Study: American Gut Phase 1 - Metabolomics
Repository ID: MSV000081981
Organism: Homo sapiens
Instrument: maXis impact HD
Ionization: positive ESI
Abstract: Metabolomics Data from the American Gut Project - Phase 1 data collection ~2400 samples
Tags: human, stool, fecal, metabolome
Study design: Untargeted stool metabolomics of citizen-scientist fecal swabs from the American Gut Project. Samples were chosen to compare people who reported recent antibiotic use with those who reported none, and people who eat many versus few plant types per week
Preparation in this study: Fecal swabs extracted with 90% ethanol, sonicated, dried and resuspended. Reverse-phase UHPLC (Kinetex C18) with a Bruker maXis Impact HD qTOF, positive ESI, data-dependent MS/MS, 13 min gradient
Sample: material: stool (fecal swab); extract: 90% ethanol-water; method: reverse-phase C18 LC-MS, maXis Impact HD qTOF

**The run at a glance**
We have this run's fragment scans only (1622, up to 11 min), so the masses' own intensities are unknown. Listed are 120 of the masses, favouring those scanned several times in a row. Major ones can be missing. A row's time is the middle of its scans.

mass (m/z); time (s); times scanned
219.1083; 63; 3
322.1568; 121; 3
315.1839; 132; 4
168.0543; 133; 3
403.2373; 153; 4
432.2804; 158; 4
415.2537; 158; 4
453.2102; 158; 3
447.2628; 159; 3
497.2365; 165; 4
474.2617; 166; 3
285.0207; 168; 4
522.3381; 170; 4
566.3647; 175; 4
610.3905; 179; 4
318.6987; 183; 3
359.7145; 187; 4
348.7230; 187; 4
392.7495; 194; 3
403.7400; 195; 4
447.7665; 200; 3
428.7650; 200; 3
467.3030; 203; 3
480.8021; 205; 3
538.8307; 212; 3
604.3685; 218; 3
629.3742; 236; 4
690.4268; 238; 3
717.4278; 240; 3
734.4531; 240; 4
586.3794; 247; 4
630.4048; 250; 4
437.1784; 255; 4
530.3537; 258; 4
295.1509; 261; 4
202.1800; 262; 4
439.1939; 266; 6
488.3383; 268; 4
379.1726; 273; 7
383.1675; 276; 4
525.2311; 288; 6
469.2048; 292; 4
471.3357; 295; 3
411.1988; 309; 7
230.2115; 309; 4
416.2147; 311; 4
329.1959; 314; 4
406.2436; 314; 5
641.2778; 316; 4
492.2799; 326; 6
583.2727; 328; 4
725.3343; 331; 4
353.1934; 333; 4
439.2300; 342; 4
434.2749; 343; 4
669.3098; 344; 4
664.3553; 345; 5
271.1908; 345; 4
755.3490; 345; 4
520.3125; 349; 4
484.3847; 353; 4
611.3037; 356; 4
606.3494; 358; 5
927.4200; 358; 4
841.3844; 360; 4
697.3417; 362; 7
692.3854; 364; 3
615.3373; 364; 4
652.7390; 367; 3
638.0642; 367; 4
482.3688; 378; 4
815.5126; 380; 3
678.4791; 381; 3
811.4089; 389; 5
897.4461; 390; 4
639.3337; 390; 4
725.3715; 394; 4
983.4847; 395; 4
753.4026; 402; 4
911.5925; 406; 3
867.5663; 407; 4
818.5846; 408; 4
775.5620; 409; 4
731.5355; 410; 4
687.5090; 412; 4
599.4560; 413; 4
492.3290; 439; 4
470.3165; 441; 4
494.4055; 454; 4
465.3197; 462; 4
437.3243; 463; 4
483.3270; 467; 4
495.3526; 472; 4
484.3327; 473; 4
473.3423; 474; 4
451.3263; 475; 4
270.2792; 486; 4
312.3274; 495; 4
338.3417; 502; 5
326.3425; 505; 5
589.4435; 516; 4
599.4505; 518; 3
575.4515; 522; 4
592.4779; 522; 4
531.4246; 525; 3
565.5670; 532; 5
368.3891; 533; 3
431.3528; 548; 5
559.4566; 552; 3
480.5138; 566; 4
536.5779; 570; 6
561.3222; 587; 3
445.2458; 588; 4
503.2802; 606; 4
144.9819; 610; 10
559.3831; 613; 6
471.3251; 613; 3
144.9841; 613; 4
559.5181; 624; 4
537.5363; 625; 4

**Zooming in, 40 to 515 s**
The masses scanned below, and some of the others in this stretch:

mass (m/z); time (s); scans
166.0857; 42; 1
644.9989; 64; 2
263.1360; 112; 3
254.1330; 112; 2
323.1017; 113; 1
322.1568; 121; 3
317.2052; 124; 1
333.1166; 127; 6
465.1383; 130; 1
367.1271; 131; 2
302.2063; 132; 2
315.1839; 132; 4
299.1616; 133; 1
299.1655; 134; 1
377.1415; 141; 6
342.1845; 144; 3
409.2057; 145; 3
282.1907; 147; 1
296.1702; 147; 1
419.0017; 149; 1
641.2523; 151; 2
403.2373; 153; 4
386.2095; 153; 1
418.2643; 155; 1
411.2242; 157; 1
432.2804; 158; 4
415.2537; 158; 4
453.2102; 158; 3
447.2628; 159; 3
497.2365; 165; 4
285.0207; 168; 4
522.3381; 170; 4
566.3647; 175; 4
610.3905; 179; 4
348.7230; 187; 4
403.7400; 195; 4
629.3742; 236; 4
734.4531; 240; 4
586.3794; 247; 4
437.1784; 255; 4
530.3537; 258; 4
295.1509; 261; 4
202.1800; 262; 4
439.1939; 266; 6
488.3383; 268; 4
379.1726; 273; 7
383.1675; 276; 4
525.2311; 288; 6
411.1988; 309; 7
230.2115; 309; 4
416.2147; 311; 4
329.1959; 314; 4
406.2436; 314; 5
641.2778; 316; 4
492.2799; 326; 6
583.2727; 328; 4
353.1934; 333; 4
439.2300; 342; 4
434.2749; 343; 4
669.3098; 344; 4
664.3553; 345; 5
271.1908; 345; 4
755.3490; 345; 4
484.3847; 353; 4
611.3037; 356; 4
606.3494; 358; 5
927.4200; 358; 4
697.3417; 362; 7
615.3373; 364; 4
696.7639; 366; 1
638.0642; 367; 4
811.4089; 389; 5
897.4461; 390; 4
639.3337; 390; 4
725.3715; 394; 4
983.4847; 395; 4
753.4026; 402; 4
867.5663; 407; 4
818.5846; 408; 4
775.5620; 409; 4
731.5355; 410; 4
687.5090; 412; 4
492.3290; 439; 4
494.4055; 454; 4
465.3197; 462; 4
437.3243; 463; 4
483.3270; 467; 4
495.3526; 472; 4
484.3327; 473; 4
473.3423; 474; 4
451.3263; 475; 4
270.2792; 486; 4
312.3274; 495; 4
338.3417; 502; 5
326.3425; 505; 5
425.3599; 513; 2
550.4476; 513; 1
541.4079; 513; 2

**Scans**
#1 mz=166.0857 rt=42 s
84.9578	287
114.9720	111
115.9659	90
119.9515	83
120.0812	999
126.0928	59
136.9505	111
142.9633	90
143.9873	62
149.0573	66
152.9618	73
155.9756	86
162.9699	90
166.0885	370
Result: Composition C9H12NO2+; not identified further. Estimated probability 0.99.
Assigned peaks: 120.0812 = C8H10N+ (CH2O2 lost)

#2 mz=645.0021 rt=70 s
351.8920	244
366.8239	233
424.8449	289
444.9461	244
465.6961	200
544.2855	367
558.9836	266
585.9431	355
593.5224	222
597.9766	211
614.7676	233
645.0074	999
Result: Likely inorganic or metal-containing ion. Estimated probability 0.65.

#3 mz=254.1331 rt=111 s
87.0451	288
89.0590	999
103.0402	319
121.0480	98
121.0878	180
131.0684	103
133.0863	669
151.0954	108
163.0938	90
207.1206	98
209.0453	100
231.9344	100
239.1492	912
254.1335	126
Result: Low-mass fragments fit 89.0590 C4H9O2+. Commonly read as 89.0590 (polyethylene glycol unit), though other structures fit.

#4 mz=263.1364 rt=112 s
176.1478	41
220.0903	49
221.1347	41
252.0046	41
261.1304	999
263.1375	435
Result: Best ion formula, uncertain: C12H20N2NaO3+. This ion alone may not settle the call.

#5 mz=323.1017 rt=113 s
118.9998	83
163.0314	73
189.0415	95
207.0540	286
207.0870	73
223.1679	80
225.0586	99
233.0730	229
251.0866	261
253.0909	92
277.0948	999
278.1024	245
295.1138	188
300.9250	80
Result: Best ion formula, uncertain: C18H15N2O4+. This scan alone may not settle the call.

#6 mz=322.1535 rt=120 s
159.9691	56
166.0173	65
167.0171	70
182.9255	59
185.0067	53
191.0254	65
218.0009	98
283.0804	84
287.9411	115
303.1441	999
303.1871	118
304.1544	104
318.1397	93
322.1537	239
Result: Best ion formula, uncertain: C19H20N3O2+. This scan alone may not settle the call.

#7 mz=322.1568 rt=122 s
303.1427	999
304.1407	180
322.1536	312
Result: Best ion formula, uncertain: C19H20N3O2+. This scan alone may not settle the call.

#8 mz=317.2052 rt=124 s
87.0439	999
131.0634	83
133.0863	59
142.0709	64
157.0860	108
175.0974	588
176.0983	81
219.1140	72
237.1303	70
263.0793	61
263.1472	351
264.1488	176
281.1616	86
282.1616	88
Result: Low-mass fragments fit 157.0860 C8H13O3+, 87.0439 C4H7O2+.

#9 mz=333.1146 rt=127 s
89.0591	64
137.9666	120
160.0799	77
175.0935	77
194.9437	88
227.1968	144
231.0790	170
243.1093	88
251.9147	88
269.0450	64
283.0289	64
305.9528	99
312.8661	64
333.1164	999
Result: Best ion formula, uncertain: C12H22NaO9+. This scan alone may not settle the call.

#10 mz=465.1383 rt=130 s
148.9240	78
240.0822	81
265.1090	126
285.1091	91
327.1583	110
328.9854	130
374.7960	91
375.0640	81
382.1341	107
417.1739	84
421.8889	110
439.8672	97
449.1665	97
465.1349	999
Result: Best ion formula, uncertain: C20H26NaO11+. This scan alone may not settle the call.

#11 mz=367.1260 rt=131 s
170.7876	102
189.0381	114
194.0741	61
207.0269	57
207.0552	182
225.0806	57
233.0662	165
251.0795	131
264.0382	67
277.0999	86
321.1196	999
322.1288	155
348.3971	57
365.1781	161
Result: C18H18F3N2O3+; most likely C18H17F3N2O3 as [M+H]+. No structure assigned. This scan alone may not settle the call. Estimated probability 0.80.
Possible structures for C18H17F3N2O3 [M+H]+ (probability): Ridogrel, O=C(O)CCCCON=C(c1cccnc1)c1cccc(C(F)(F)F)c1 25% | other 75%
Assigned peaks: 207.0269 = C8H6F3O3+ | 207.0552 = C10H8FN2O2+ | 225.0806 = C14H10FN2+ | 233.0662 = C10H10F3NO2+• | 321.1196 = C17H16F3N2O+ (CH2O2 lost) | 322.1288 = C17H17F3N2O+•

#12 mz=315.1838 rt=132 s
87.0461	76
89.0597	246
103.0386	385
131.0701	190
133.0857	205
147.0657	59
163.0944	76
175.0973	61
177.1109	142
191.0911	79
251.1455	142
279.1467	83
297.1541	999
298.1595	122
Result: Likely magnesium adduct ion: MgC15H31O3S+. Estimated probability 0.50.

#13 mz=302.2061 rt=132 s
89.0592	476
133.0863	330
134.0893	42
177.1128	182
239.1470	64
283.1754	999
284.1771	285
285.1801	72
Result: Likely magnesium adduct ion: MgC16H31O2Na+. Estimated probability 0.53.

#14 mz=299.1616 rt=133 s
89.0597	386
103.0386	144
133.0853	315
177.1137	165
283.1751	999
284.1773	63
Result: Low-mass fragments fit 103.0386 C4H7O3+, 89.0597 C4H9O2+. Commonly read as 89.0597 (polyethylene glycol unit), though other structures fit.

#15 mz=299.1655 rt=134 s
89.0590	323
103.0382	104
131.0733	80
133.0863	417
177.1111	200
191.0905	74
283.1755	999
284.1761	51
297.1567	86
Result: Low-mass fragments fit 103.0382 C4H7O3+, 89.0590 C4H9O2+. Commonly read as 89.0590 (polyethylene glycol unit), though other structures fit.

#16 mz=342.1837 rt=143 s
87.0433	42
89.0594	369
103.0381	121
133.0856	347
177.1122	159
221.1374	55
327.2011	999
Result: Likely magnesium adduct ion: MgC18H28N3S+. Estimated probability 0.64.

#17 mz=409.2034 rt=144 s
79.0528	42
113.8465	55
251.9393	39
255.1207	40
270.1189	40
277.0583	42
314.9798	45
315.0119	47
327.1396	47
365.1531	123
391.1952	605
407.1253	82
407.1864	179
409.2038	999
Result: Unassigned.

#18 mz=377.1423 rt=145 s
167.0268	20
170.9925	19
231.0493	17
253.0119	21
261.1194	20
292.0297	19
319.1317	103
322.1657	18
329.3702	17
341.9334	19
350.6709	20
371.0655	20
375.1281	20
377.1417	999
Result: Best ion formula, uncertain: C14H26NaO10+. This scan alone may not settle the call.

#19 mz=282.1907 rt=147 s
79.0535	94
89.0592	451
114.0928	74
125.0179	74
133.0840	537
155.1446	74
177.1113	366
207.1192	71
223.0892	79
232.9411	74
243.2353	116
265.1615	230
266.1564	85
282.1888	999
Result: Best ion formula, uncertain: C12H28NO6+. This scan alone may not settle the call.

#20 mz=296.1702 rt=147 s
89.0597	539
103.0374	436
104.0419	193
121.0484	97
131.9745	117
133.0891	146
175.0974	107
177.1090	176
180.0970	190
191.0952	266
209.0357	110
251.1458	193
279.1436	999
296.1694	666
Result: Best ion formula, uncertain: C12H26NO7+. This scan alone may not settle the call.

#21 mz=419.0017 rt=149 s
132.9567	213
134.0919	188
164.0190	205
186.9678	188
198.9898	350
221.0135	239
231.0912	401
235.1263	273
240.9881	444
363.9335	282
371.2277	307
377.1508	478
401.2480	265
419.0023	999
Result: Best ion formula, uncertain: C12H19Cl3NaO8+. This scan alone may not settle the call. Some main peaks are unassigned, so the spectrum may be mixed.

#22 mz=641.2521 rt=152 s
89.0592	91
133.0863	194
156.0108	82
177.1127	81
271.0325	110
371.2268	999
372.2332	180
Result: Low-mass fragments fit 89.0592 C4H9O2+.

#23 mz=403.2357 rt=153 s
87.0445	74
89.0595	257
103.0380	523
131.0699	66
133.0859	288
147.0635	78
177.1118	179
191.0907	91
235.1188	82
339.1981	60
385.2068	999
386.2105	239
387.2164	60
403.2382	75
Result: Likely magnesium adduct ion: MgC14H36N4O6Na+. Estimated probability 0.73.

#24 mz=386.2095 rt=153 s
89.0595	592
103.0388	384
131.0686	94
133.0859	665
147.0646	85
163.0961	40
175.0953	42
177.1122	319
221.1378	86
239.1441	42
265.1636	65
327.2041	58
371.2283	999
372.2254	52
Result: Likely magnesium adduct ion: MgC13H34N2O9+. Estimated probability 0.74.

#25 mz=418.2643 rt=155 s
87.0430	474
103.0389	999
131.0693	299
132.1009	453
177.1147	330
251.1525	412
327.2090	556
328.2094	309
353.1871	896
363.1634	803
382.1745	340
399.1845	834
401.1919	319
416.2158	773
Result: Low-mass fragments fit 103.0389 C4H7O3+, 87.0430 C4H7O2+.

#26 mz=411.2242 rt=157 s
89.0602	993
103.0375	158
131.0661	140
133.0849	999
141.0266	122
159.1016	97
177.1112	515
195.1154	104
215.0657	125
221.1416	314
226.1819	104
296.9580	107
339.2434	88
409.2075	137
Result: Best ion formula, uncertain: C18H35O10+. This scan alone may not settle the call. Estimated probability 0.80.
Assigned peaks: 89.0602 = C4H9O2+ | 159.1016 = C8H15O3+ | 195.1154 = C15H15+

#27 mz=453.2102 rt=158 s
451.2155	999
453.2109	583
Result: Composition C18H38KO10+; not identified further. This ion alone may not settle the call. Some main peaks are unassigned, so the spectrum may be mixed.

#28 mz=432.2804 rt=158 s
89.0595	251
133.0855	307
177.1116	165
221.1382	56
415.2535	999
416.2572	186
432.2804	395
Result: Likely Nonaethylene glycol, OCCOCCOCCOCCOCCOCCOCCOCCOCCO (C18H38O10, [M+NH4]+). Estimated probability 0.87. Likely class: Organooxygen compounds.
Possible structures for C18H38O10 [M+NH4]+ (probability): Nonaethylene glycol, OCCOCCOCCOCCOCCOCCOCCOCCOCCO 87% | other 13%
Assigned peaks: 89.0595 = C4H9O2+ | 221.1382 = C10H21O5+ | 415.2535 = C18H39O10+ (NH3 lost) | 432.2804 = C18H42NO10+ (precursor)

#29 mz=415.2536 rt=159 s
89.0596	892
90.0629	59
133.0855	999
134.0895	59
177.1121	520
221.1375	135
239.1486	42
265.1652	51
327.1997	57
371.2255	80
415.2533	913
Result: Comes out with scan 28, and the two masses fit one molecule, C18H38O10, as [M+NH4]+ there and [M+H]+ here. C18H38O10, seen as [M+H]+. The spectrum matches Nonaethylene glycol, O(CCOCCOCCO)CCOCCOCCOCCOCCOCCO (MSI level 2). Class: Organic oxygen compounds > Organooxygen compounds.
Assigned peaks: 89.0596 = C4H9O2+ | 221.1375 = C10H21O5+ | 239.1486 = C10H23O6+ | 265.1652 = C12H25O6+ | 327.1997 = C14H31O8+ (C4H8O2 lost) | 371.2255 = C16H35O9+ (C2H4O lost) | 415.2533 = C18H39O10+ (precursor)

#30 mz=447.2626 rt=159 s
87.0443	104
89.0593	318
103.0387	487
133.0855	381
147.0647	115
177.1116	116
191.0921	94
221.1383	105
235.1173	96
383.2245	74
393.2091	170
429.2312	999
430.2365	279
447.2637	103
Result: Low-mass fragments fit 103.0387 C4H7O3+, 89.0593 C4H9O2+, 87.0443 C4H7O2+. Commonly read as 89.0593 (polyethylene glycol unit), though other structures fit.

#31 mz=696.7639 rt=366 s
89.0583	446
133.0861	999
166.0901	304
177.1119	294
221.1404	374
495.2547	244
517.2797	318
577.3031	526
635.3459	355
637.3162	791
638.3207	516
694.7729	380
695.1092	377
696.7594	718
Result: Unknown.

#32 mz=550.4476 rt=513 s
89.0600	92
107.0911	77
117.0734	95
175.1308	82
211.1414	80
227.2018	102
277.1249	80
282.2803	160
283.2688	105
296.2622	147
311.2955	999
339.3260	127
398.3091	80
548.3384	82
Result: Best ion formula, uncertain: C33H60NO5+. Estimated probability 0.57.
Assigned peaks: 282.2803 = C18H36NO+ | 311.2955 = C20H39O2+ | 339.3260 = C22H43O2+

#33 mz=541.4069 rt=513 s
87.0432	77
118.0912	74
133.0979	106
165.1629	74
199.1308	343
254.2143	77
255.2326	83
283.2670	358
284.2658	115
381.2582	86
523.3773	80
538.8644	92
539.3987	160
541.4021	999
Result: Low-mass fragments fit 165.1629 C12H21+, 87.0432 C4H7O2+.

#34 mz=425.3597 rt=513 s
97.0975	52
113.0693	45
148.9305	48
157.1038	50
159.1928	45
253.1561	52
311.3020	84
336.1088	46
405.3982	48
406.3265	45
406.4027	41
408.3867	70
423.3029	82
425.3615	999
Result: Best ion formula, uncertain: C26H49O4+. This scan alone may not settle the call.

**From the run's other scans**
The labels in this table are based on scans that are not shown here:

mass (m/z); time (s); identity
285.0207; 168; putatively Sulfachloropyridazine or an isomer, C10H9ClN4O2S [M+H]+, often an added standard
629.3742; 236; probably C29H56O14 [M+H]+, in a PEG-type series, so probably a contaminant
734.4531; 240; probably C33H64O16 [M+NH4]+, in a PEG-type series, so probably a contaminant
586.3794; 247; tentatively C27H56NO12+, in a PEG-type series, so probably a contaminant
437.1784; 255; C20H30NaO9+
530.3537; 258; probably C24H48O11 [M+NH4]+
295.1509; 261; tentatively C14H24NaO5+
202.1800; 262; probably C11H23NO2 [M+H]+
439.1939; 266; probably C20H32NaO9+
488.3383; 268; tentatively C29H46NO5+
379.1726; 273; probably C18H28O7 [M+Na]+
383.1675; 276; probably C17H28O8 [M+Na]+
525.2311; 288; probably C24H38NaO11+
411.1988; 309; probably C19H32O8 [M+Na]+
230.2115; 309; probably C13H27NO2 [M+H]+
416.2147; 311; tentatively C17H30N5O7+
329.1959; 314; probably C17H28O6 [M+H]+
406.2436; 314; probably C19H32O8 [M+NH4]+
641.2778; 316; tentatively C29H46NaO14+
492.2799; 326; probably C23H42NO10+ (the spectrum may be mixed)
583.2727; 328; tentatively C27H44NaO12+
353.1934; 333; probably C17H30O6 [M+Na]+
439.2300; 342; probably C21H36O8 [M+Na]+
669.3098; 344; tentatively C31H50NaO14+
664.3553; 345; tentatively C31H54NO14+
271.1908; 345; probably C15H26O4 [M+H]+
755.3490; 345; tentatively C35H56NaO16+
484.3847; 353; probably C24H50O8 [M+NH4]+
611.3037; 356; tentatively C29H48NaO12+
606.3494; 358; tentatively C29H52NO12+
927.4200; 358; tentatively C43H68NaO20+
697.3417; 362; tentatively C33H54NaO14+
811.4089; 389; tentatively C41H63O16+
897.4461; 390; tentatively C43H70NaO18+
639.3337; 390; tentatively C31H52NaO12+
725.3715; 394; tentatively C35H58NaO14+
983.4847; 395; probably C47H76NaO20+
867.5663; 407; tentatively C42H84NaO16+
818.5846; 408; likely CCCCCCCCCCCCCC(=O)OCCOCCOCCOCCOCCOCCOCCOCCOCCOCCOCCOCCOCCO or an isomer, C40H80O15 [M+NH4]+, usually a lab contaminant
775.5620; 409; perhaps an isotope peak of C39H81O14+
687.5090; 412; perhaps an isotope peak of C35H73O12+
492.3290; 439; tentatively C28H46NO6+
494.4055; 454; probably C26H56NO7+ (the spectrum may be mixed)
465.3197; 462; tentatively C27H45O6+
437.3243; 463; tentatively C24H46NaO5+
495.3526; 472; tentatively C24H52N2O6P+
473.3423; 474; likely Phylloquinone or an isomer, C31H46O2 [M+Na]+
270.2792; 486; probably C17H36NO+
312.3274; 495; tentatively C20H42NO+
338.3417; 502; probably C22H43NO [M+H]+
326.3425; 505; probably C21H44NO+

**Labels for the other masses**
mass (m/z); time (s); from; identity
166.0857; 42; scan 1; C9H12NO2+
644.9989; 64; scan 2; probably an inorganic or metal-containing ion
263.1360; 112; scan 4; tentatively C12H20N2NaO3+
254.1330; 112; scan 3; unknown
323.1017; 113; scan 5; tentatively C18H15N2O4+
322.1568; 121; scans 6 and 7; tentatively C19H20N3O2+
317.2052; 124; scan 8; unknown
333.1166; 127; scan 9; tentatively C12H22NaO9+
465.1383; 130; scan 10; tentatively C20H26NaO11+
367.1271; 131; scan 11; probably C18H17F3N2O3 [M+H]+
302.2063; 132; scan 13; probably a magnesium adduct ion
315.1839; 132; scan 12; probably a magnesium adduct ion
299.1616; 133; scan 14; unknown
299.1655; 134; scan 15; unknown
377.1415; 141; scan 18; tentatively C14H26NaO10+
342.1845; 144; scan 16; probably a magnesium adduct ion, in a PEG-type series, so probably a contaminant
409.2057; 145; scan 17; unknown
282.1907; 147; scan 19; tentatively C12H28NO6+
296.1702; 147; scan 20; tentatively C12H26NO7+
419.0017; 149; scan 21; tentatively C12H19Cl3NaO8+ (the spectrum may be mixed)
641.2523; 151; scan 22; unknown
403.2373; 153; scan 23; probably a magnesium adduct ion
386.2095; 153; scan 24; probably a magnesium adduct ion, in a PEG-type series, so probably a contaminant
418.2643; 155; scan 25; unknown
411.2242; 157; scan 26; tentatively C18H35O10+
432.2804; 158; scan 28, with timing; probably [M+NH4]+ of the molecule that gives 415.2537 (putatively Nonaethylene glycol), usually a lab contaminant
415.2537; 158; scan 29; putatively Nonaethylene glycol, C18H38O10 [M+H]+, usually a lab contaminant
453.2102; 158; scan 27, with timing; probably [M+K]+ of the molecule that gives 415.2537 (putatively Nonaethylene glycol), usually a lab contaminant
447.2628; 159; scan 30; unknown
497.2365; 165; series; probably an ethoxylated polymer, in a series with steps of C2H4O
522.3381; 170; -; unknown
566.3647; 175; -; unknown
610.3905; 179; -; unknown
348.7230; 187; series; probably an ethoxylated polymer, in a series with steps of C2H4O
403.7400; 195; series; probably an ethoxylated polymer, in a series with steps of C2H4O
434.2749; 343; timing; probably [M+NH4]+ of the molecule that gives 439.2300 (C21H36O8)
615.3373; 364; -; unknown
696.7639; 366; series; probably an ethoxylated polymer, in a series with steps of C2H4O
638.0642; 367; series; probably an ethoxylated polymer, in a series with steps of C2H4O
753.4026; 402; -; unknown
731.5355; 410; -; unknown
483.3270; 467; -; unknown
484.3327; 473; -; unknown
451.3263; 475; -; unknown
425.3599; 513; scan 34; tentatively C26H49O4+
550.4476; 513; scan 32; tentatively C33H60NO5+
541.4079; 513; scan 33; unknown

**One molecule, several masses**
- At 158 s, 3 masses probably come from one molecule, putatively Nonaethylene glycol (C18H38O10), usually a lab contaminant: 415.2537 [M+H]+, 432.2804 [M+NH4]+ and 453.2102 [M+K]+.
- At 342 s, 2 masses probably come from one molecule, C21H36O8: 439.2300 [M+Na]+ and 434.2749 [M+NH4]+.